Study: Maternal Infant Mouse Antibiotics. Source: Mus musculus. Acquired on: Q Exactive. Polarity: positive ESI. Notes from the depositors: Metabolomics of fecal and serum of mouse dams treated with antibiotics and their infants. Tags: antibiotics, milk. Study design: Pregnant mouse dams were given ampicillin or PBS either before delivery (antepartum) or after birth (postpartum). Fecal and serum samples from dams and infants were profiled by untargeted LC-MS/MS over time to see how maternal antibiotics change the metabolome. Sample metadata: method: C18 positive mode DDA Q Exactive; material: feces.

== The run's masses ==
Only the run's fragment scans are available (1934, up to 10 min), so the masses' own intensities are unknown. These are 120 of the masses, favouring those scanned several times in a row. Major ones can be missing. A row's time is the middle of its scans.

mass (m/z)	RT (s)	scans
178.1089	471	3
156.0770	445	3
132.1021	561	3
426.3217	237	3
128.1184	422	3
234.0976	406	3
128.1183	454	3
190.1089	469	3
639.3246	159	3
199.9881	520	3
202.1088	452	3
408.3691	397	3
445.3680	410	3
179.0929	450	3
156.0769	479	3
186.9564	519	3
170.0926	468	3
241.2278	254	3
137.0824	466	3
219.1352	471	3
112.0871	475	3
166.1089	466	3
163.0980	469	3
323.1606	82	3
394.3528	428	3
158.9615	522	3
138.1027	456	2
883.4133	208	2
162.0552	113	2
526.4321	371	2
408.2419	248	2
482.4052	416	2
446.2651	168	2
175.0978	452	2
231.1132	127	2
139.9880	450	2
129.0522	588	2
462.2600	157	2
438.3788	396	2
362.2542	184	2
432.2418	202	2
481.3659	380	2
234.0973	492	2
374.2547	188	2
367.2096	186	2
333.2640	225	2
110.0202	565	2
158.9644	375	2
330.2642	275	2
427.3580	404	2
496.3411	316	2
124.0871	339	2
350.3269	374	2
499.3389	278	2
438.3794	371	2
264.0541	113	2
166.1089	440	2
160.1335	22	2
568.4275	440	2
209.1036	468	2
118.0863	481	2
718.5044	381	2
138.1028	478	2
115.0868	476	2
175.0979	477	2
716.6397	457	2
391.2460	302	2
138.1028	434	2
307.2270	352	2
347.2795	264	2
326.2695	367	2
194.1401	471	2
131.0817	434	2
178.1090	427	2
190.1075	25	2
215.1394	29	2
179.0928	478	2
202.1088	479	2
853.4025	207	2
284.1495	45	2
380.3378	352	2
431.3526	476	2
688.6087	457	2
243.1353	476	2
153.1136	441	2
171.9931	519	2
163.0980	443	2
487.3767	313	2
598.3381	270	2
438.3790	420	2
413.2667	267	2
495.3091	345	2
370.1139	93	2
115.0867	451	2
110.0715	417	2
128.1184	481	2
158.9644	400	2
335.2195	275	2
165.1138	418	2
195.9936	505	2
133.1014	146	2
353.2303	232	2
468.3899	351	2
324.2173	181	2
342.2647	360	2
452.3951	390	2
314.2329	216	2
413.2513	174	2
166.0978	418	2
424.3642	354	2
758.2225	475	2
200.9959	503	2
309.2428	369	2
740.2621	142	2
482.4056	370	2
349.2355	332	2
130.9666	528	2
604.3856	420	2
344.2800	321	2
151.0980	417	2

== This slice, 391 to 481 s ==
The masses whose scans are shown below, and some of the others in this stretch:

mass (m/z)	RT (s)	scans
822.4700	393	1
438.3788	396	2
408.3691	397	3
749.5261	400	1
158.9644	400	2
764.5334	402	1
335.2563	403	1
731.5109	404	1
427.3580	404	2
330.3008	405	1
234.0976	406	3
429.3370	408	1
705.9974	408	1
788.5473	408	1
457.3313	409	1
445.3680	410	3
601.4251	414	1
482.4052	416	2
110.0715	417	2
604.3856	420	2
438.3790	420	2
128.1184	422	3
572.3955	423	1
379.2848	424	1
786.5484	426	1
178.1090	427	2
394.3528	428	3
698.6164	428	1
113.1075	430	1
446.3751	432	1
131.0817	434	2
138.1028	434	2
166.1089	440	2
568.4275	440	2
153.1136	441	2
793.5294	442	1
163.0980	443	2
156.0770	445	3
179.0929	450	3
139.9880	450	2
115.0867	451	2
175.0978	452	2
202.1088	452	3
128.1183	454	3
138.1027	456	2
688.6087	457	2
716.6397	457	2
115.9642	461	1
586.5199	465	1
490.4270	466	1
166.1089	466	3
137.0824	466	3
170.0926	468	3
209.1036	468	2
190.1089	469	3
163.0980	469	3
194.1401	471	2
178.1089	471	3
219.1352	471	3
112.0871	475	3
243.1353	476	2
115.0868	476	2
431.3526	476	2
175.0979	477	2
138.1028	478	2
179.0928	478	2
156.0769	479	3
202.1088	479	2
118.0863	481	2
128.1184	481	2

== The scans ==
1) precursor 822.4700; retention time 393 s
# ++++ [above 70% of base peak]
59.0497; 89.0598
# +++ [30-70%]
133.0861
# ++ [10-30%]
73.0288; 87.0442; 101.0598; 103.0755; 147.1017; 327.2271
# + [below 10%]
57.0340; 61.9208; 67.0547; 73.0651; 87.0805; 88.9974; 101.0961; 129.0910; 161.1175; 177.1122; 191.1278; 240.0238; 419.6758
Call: Low-mass fragments fit 161.1175 C8H17O3+, 147.1017 C7H15O3+, 133.0861 C6H13O3+, 129.0910 C7H13O2+, 103.0755 C5H11O2+, 101.0961 C6H13O+, 101.0598 C5H9O2+, 89.0598 C4H9O2+, 87.0442 C4H7O2+, 73.0651 C4H9O+, 73.0288 C3H5O2+, 59.0497 C3H7O+, 57.0340 C3H5O+.

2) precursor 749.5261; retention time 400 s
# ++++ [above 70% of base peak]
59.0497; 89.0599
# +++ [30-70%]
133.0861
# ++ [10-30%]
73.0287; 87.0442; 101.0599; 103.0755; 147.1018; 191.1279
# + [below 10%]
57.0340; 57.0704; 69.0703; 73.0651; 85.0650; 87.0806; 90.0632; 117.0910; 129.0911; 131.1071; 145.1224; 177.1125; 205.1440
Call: Low-mass fragments fit 147.1018 C7H15O3+, 133.0861 C6H13O3+, 103.0755 C5H11O2+, 101.0599 C5H9O2+, 89.0599 C4H9O2+, 87.0442 C4H7O2+, 73.0651 C4H9O+, 73.0287 C3H5O2+, 59.0497 C3H7O+, 57.0704 C4H9+, 57.0340 C3H5O+.

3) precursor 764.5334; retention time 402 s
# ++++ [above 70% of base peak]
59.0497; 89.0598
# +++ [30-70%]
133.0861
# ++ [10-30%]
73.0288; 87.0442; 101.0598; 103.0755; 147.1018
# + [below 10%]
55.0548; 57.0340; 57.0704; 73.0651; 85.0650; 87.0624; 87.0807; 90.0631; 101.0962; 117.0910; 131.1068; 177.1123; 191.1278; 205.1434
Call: Low-mass fragments fit 147.1018 C7H15O3+, 133.0861 C6H13O3+, 103.0755 C5H11O2+, 101.0598 C5H9O2+, 89.0598 C4H9O2+, 87.0807 C5H11O+, 87.0442 C4H7O2+, 85.0650 C5H9O+, 73.0651 C4H9O+, 73.0288 C3H5O2+, 59.0497 C3H7O+, 57.0340 C3H5O+.

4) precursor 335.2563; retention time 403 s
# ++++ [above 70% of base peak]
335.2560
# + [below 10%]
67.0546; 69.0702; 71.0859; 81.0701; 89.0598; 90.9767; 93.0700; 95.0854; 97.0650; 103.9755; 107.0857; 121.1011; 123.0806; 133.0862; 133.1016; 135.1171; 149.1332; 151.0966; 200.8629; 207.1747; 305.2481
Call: Composition C19H36NaO3+; not identified further. This ion alone may not settle the call.
Peaks: 67.0546: C5H7+; 69.0702: C5H9+; 71.0859: C5H11+; 81.0701: C6H9+; 93.0700: C7H9+; 95.0854: C7H11+; 97.0650: C6H9O+; 107.0857: C8H11+; 121.1011: C9H13+; 123.0806: C8H11O+; 133.1016: C10H13+; 135.1171: C10H15+; 149.1332: C11H17+; 207.1747: C14H23O+; 335.2560: precursor

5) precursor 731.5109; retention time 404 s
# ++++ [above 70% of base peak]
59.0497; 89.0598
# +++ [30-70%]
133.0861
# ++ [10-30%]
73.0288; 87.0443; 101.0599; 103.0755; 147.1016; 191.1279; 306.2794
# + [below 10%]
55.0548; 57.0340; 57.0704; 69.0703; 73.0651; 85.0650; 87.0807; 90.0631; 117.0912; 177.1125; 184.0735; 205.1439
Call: Candidate ion formulas, none certain: C43H71O9+, score 0.81. Top candidate: [M+H]+ of C43H70O9. If C43H71O9+: assigned ions: 191.1279 C9H19O4+, 147.1016 C7H15O3+, 117.0912 C6H13O2+, 103.0755 C5H11O2+, 101.0599 C5H9O2+, 87.0807 C5H11O+, 87.0443 C4H7O2+, 85.0650 C5H9O+, 73.0651 C4H9O+, 73.0288 C3H5O2+, 69.0703 C5H9+, 59.0497 C3H7O+, 57.0704 C4H9+, 57.0340 C3H5O+, 55.0548 C4H7+.

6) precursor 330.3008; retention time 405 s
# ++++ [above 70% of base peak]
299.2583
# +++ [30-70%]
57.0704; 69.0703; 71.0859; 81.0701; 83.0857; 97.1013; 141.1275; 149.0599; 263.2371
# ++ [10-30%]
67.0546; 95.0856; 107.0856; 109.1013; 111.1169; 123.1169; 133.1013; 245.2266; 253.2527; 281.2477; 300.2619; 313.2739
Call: Composition C19H40NO3+; not identified further.
Peaks: 57.0704: C4H9+; 67.0546: C5H7+; 69.0703: C5H9+; 71.0859: C5H11+; 81.0701: C6H9+; 83.0857: C6H11+; 95.0856: C7H11+; 97.1013: C7H13+; 107.0856: C8H11+; 109.1013: C8H13+; 111.1169: C8H15+; 123.1169: C9H15+; 133.1013: C10H13+; 141.1275: C9H17O+; 245.2266: C18H29+; 253.2527: C17H33O+ (loss of C2H7NO2); 263.2371: C18H31O+; 281.2477: C18H33O2+; 299.2583: C18H35O3+ (loss of CH5N); 313.2739: C19H37O3+ (loss of NH3)

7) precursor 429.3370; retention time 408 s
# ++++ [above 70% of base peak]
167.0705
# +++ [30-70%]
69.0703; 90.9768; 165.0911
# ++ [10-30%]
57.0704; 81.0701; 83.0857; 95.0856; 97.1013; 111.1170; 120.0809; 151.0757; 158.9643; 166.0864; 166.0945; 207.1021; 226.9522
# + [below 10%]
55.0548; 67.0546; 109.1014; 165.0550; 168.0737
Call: Low-mass fragments fit 151.0757 C9H11O2+, 120.0809 C8H10N+, 111.1170 C8H15+, 109.1014 C8H13+, 97.1013 C7H13+, 95.0856 C7H11+, 83.0857 C6H11+, 81.0701 C6H9+, 69.0703 C5H9+, 67.0546 C5H7+, 57.0704 C4H9+, 55.0548 C4H7+.

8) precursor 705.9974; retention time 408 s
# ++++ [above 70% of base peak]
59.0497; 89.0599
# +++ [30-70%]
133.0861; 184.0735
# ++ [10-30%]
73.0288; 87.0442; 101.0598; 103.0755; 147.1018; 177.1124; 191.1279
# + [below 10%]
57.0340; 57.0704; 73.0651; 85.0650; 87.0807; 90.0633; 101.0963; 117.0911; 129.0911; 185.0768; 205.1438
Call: Low-mass fragments fit 147.1018 C7H15O3+, 133.0861 C6H13O3+, 103.0755 C5H11O2+, 101.0598 C5H9O2+, 89.0599 C4H9O2+, 87.0807 C5H11O+, 87.0442 C4H7O2+, 73.0651 C4H9O+, 73.0288 C3H5O2+, 59.0497 C3H7O+, 57.0704 C4H9+, 57.0340 C3H5O+.

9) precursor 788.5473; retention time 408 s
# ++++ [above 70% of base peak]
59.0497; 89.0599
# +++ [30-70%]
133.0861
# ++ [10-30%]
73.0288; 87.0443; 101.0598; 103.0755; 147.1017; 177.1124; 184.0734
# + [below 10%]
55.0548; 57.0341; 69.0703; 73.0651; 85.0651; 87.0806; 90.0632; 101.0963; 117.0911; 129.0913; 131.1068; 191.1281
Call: Low-mass fragments fit 147.1017 C7H15O3+, 133.0861 C6H13O3+, 131.1068 C7H15O2+, 117.0911 C6H13O2+, 103.0755 C5H11O2+, 101.0598 C5H9O2+, 89.0599 C4H9O2+, 87.0443 C4H7O2+, 73.0288 C3H5O2+, 69.0703 C5H9+, 59.0497 C3H7O+, 57.0341 C3H5O+.

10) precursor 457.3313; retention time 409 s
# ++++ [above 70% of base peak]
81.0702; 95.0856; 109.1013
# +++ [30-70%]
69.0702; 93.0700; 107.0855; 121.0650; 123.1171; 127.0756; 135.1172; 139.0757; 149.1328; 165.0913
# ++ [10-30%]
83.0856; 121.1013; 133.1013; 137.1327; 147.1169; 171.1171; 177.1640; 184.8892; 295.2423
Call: Best ion formula, uncertain: C29H45O4+.
Peaks: 69.0702: C5H9+; 81.0702: C6H9+; 83.0856: C6H11+; 93.0700: C7H9+; 95.0856: C7H11+; 107.0855: C8H11+; 109.1013: C8H13+; 121.0650: C8H9O+; 121.1013: C9H13+; 123.1171: C9H15+; 127.0756: C7H11O2+; 133.1013: C10H13+; 135.1172: C10H15+; 137.1327: C10H17+; 139.0757: C8H11O2+; 147.1169: C11H15+; 149.1328: C11H17+; 165.0913: C10H13O2+; 171.1171: C13H15+; 177.1640: C13H21+; 295.2423: C22H31+

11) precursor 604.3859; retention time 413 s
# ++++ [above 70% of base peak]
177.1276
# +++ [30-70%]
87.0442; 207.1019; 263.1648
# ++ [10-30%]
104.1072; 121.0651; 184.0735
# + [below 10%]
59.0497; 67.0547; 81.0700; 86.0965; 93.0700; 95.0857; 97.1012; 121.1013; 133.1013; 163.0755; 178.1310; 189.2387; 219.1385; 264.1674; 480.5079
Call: Composition C34H54NO8+; not identified further. Class: Benzene and substituted derivatives.
Peaks: 67.0547: C5H7+; 81.0700: C6H9+; 87.0442: C4H7O2+; 93.0700: C7H9+; 95.0857: C7H11+; 97.1012: C7H13+; 121.0651: C8H9O+; 121.1013: C9H13+; 133.1013: C10H13+; 163.0755: C10H11O2+; 177.1276: C12H17O+; 207.1019: C12H15O3+; 219.1385: C14H19O2+; 263.1648: C16H23O3+

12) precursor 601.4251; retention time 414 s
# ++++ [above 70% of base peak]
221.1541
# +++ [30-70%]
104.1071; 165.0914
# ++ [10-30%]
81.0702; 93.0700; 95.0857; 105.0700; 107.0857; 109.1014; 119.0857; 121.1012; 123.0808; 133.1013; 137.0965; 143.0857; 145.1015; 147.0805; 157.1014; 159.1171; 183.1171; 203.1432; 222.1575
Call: Composition C40H57O4+; not identified further. Class: Prenol lipids.
Peaks: 81.0702: C6H9+; 93.0700: C7H9+; 95.0857: C7H11+; 105.0700: C8H9+; 107.0857: C8H11+; 109.1014: C8H13+; 119.0857: C9H11+; 121.1012: C9H13+; 123.0808: C8H11O+; 133.1013: C10H13+; 137.0965: C9H13O+; 143.0857: C11H11+; 145.1015: C11H13+; 147.0805: C10H11O+; 157.1014: C12H13+; 159.1171: C12H15+; 165.0914: C10H13O2+; 183.1171: C14H15+; 203.1432: C14H19O+; 221.1541: C14H21O2+

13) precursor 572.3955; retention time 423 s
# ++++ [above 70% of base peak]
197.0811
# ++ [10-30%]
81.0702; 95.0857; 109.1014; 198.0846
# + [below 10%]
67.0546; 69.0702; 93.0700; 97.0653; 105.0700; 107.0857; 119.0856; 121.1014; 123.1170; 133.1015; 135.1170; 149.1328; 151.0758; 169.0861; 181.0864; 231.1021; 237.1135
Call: Best ion formula, uncertain: C34H54NO6+.
Peaks: 81.0702: C6H9+; 93.0700: C7H9+; 95.0857: C7H11+; 105.0700: C8H9+; 107.0857: C8H11+; 109.1014: C8H13+; 121.1014: C9H13+; 123.1170: C9H15+; 133.1015: C10H13+; 135.1170: C10H15+; 149.1328: C11H17+; 151.0758: C9H11O2+; 169.0861: C9H13O3+; 181.0864: C10H13O3+; 197.0811: C10H13O4+; 231.1021: C14H15O3+

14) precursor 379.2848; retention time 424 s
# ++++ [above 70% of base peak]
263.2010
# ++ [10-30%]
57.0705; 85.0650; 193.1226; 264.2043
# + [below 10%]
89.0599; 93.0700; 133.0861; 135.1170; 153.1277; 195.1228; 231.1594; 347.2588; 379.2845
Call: C23H39O4+; most likely C23H38O4 as [M+H]+. No structure assigned. Class: Fatty Acyls.
Peaks: 57.0705: C4H9+; 85.0650: C5H9O+; 135.1170: C10H15+; 153.1277: C10H17O+; 193.1226: C12H17O2+; 231.1594: C12H23O4+; 263.2010: C17H27O2+; 347.2588: C22H35O3+ (loss of CH4O); 379.2845: precursor

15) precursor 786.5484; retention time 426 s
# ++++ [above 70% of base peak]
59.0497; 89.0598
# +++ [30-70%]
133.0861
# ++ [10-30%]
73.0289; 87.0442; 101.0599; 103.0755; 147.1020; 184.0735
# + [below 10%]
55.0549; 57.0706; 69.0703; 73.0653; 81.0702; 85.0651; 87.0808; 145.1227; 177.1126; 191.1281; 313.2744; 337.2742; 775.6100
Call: Low-mass fragments fit 147.1020 C7H15O3+, 145.1227 C8H17O2+, 133.0861 C6H13O3+, 103.0755 C5H11O2+, 101.0599 C5H9O2+, 89.0598 C4H9O2+, 87.0808 C5H11O+, 87.0442 C4H7O2+, 85.0651 C5H9O+, 81.0702 C6H9+, 73.0653 C4H9O+, 73.0289 C3H5O2+, 69.0703 C5H9+, 59.0497 C3H7O+.

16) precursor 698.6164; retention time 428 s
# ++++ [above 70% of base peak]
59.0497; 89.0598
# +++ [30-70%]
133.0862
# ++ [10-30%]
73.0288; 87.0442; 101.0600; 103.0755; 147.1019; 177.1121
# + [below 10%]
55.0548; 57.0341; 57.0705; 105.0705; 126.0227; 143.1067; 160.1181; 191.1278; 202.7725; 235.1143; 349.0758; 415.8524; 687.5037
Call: Low-mass fragments fit 147.1019 C7H15O3+, 143.1067 C8H15O2+, 133.0862 C6H13O3+, 105.0705 C8H9+, 103.0755 C5H11O2+, 101.0600 C5H9O2+, 89.0598 C4H9O2+, 87.0442 C4H7O2+, 73.0288 C3H5O2+, 59.0497 C3H7O+, 57.0341 C3H5O+, 55.0548 C4H7+.

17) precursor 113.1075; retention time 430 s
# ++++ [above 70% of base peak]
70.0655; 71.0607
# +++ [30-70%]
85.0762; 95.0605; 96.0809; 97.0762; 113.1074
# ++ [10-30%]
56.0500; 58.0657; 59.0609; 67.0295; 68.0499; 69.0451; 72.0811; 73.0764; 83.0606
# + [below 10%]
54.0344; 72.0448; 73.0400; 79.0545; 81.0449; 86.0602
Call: C6H13N2+; most likely C6H12N2 as [M+H]+. No structure assigned.
Peaks: 54.0344: C3H4N+ (loss of C3H9N); 56.0500: C3H6N+ (loss of C3H7N); 58.0657: C3H8N+ (loss of C3H5N); 59.0609: C2H7N2+ (loss of C4H6); 68.0499: C4H6N+ (loss of C2H7N); 69.0451: C3H5N2+ (loss of C3H8); 70.0655: C4H8N+ (loss of C2H5N); 71.0607: C3H7N2+ (loss of C3H6); 72.0811: C4H10N+ (loss of C2H3N); 73.0764: C3H9N2+ (loss of C3H4); 83.0606: C4H7N2+ (loss of C2H6); 85.0762: C4H9N2+ (loss of C2H4); 96.0809: C6H10N+ (loss of NH3); 97.0762: C5H9N2+ (loss of CH4); 113.1074: precursor

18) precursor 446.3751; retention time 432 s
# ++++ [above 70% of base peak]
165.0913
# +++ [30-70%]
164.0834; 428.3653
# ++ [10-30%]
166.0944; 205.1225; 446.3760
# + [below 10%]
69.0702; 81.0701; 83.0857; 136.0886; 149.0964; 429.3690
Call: Best formula C27H47N3O2 as [M+H]+; not identified further.
Peaks: 69.0702: C5H9+; 83.0857: C6H11+; 164.0834: C10H12O2+•; 165.0913: C10H13O2+; 205.1225: C13H17O2+; 428.3653: C27H46N3O+ (loss of H2O); 446.3760: precursor

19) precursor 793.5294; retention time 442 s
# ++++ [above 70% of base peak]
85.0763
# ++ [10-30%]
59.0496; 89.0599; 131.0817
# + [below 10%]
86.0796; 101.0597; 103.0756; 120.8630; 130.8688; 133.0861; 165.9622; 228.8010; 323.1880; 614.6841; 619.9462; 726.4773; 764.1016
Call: Low-mass fragments fit 133.0861 C6H13O3+, 131.0817 C5H11N2O2+, 103.0756 C5H11O2+, 89.0599 C4H9O2+, 85.0763 C4H9N2+, 59.0496 C3H7O+.

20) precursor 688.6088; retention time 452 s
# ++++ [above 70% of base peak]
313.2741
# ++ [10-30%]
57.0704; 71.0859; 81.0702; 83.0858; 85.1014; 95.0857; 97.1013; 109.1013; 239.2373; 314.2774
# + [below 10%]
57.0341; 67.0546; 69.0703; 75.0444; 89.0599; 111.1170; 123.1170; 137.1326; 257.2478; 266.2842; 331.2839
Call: C40H82NO7+; most likely C40H78O7 as [M+NH4]+. No structure assigned. Class: Glycerolipids.
Peaks: 57.0341: C3H5O+; 57.0704: C4H9+; 67.0546: C5H7+; 69.0703: C5H9+; 71.0859: C5H11+; 75.0444: C3H7O2+; 81.0702: C6H9+; 83.0858: C6H11+; 85.1014: C6H13+; 95.0857: C7H11+; 97.1013: C7H13+; 109.1013: C8H13+; 111.1170: C8H15+; 123.1170: C9H15+; 239.2373: C16H31O+; 257.2478: C16H33O2+; 266.2842: C18H36N+; 313.2741: C19H37O3+
Chance of each structure for C40H78O7 [M+NH4]+: CCCCCCCCCCCCCCCCCC(=O)OCC(O)COCC(O)COC(=O)CCCCCCCCCCCCCCC (in silico) 0.06; CCCCCCCCCCCCCCCCCC(=O)OCC(COC(=O)CCCCCCCCCCCCCCC)OCC(O)CO 0.04; CCCCCCCCCCCCCCCCCC(=O)OCC(CO)OC(CO)COC(=O)CCCCCCCCCCCCCCC 0.04; none of these 0.86

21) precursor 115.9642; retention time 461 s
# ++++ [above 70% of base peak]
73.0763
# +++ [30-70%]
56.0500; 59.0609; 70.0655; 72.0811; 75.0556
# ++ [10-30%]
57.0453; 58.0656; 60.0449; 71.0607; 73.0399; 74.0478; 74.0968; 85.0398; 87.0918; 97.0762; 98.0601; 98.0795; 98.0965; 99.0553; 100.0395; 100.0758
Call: No confident match or formula.

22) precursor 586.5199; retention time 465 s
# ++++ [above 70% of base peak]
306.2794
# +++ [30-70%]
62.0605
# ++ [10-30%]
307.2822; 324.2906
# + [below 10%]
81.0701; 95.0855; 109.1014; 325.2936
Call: C38H68NO3+; most likely C38H67NO3 as [M+H]+. No structure assigned. Class: Fatty Acyls.
Peaks: 62.0605: C2H8NO+; 81.0701: C6H9+; 95.0855: C7H11+; 306.2794: C20H36NO+; 324.2906: C20H38NO2+
Chance of each structure for C38H67NO3 [M+H]+: CCCCCC=CCC=CCCCCCCCC(=O)NCCOC(=O)CCCCCCCC=CCC=CCCCCC (in silico) 0.17; CCCCCC=CCC=CCCCCCCCC(=O)N(CCO)C(=O)CCCCCCCC=CCC=CCCCCC 0.14; none of these 0.69

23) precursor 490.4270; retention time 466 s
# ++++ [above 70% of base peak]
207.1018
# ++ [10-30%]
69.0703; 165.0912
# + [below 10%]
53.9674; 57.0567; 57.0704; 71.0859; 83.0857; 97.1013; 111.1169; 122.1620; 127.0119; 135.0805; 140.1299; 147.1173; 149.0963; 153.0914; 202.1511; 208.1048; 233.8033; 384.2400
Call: Neutral formula C31H52O3 ([M+NH4]+); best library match alpha-TOCHOPHERYL ACETATE, SMILES CC(=O)Oc1c(C)c(C)c2c(c1C)CCC(C)(CCCC(C)CCCC(C)CCCC(C)C)O2. Chain isomers are possible.
Peaks: 57.0704: C4H9+; 69.0703: C5H9+; 71.0859: C5H11+; 83.0857: C6H11+; 97.1013: C7H13+; 111.1169: C8H15+; 135.0805: C9H11O+; 149.0963: C10H13O+; 153.0914: C9H13O2+; 165.0912: C10H13O2+; 207.1018: C12H15O3+

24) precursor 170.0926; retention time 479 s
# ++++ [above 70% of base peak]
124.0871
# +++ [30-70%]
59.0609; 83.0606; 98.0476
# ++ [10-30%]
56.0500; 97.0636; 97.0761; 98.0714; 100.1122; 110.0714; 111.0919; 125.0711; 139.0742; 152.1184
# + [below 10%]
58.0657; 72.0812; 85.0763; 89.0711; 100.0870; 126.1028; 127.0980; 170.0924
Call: C7H12N3O2+; most likely C7H11N3O2 as [M+H]+. No structure assigned.
Peaks: 56.0500: C3H6N+; 58.0657: C3H8N+; 59.0609: C2H7N2+; 72.0812: C4H10N+ (loss of C3H2N2O2); 83.0606: C4H7N2+ (loss of C3H5NO2); 85.0763: C4H9N2+ (loss of C3H3NO2); 89.0711: C3H9N2O+ (loss of C4H3NO); 97.0761: C5H9N2+ (loss of C2H3NO2); 98.0714: C4H8N3+ (loss of C3H4O2); 100.0870: C4H10N3+ (loss of C3H2O2); 110.0714: C5H8N3+ (loss of C2H4O2); 111.0919: C6H11N2+ (loss of CHNO2); 124.0871: C6H10N3+ (loss of CH2O2); 125.0711: C6H9N2O+ (loss of CH3NO); 126.1028: C6H12N3+ (loss of CO2); 139.0742: C6H9N3O+•; 170.0924: precursor

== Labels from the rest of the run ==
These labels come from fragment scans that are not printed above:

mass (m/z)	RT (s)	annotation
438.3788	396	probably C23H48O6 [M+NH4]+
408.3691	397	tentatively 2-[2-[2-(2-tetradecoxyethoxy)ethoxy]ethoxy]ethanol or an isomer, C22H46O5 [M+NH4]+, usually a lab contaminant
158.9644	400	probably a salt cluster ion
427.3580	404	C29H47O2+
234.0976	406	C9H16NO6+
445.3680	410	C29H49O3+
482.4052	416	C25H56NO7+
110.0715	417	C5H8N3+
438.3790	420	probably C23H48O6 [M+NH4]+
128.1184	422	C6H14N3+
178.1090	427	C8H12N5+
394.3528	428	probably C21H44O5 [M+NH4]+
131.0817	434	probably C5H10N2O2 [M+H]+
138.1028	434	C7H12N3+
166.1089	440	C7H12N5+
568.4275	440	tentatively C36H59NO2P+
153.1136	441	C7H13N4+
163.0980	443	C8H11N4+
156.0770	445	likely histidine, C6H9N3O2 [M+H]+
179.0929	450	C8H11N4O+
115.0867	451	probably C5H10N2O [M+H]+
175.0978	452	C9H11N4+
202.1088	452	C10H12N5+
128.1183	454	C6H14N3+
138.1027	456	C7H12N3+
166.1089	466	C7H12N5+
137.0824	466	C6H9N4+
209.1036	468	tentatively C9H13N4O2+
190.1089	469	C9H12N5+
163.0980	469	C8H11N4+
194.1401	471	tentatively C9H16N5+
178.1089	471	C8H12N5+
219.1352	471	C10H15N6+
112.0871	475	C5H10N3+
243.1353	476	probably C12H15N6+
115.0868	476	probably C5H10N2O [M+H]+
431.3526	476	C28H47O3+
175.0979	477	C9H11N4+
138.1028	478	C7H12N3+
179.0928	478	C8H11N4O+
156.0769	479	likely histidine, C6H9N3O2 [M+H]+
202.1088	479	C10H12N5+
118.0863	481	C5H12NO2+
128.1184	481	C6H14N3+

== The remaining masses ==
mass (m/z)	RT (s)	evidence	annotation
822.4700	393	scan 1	unknown
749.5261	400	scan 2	unknown
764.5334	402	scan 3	unknown
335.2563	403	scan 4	probably C19H36NaO3+
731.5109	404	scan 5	unknown
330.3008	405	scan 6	C19H40NO3+
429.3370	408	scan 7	unknown
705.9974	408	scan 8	unknown
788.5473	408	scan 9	unknown
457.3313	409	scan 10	tentatively C29H45O4+
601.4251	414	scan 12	C40H57O4+
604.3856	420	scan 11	C34H54NO8+
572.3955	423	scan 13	tentatively C34H54NO6+
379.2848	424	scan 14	probably C23H38O4 [M+H]+
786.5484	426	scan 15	unknown
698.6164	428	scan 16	unknown
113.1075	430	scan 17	probably C6H12N2 [M+H]+
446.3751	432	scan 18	probably C27H47N3O2 [M+H]+
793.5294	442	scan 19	unknown
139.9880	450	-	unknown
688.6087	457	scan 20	probably C40H78O7 [M+NH4]+
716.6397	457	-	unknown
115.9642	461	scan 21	unknown
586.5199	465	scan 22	probably C38H67NO3 [M+H]+
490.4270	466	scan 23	putatively alpha-TOCHOPHERYL ACETATE or an isomer, C31H52O3 [M+NH4]+
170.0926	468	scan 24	probably C7H11N3O2 [M+H]+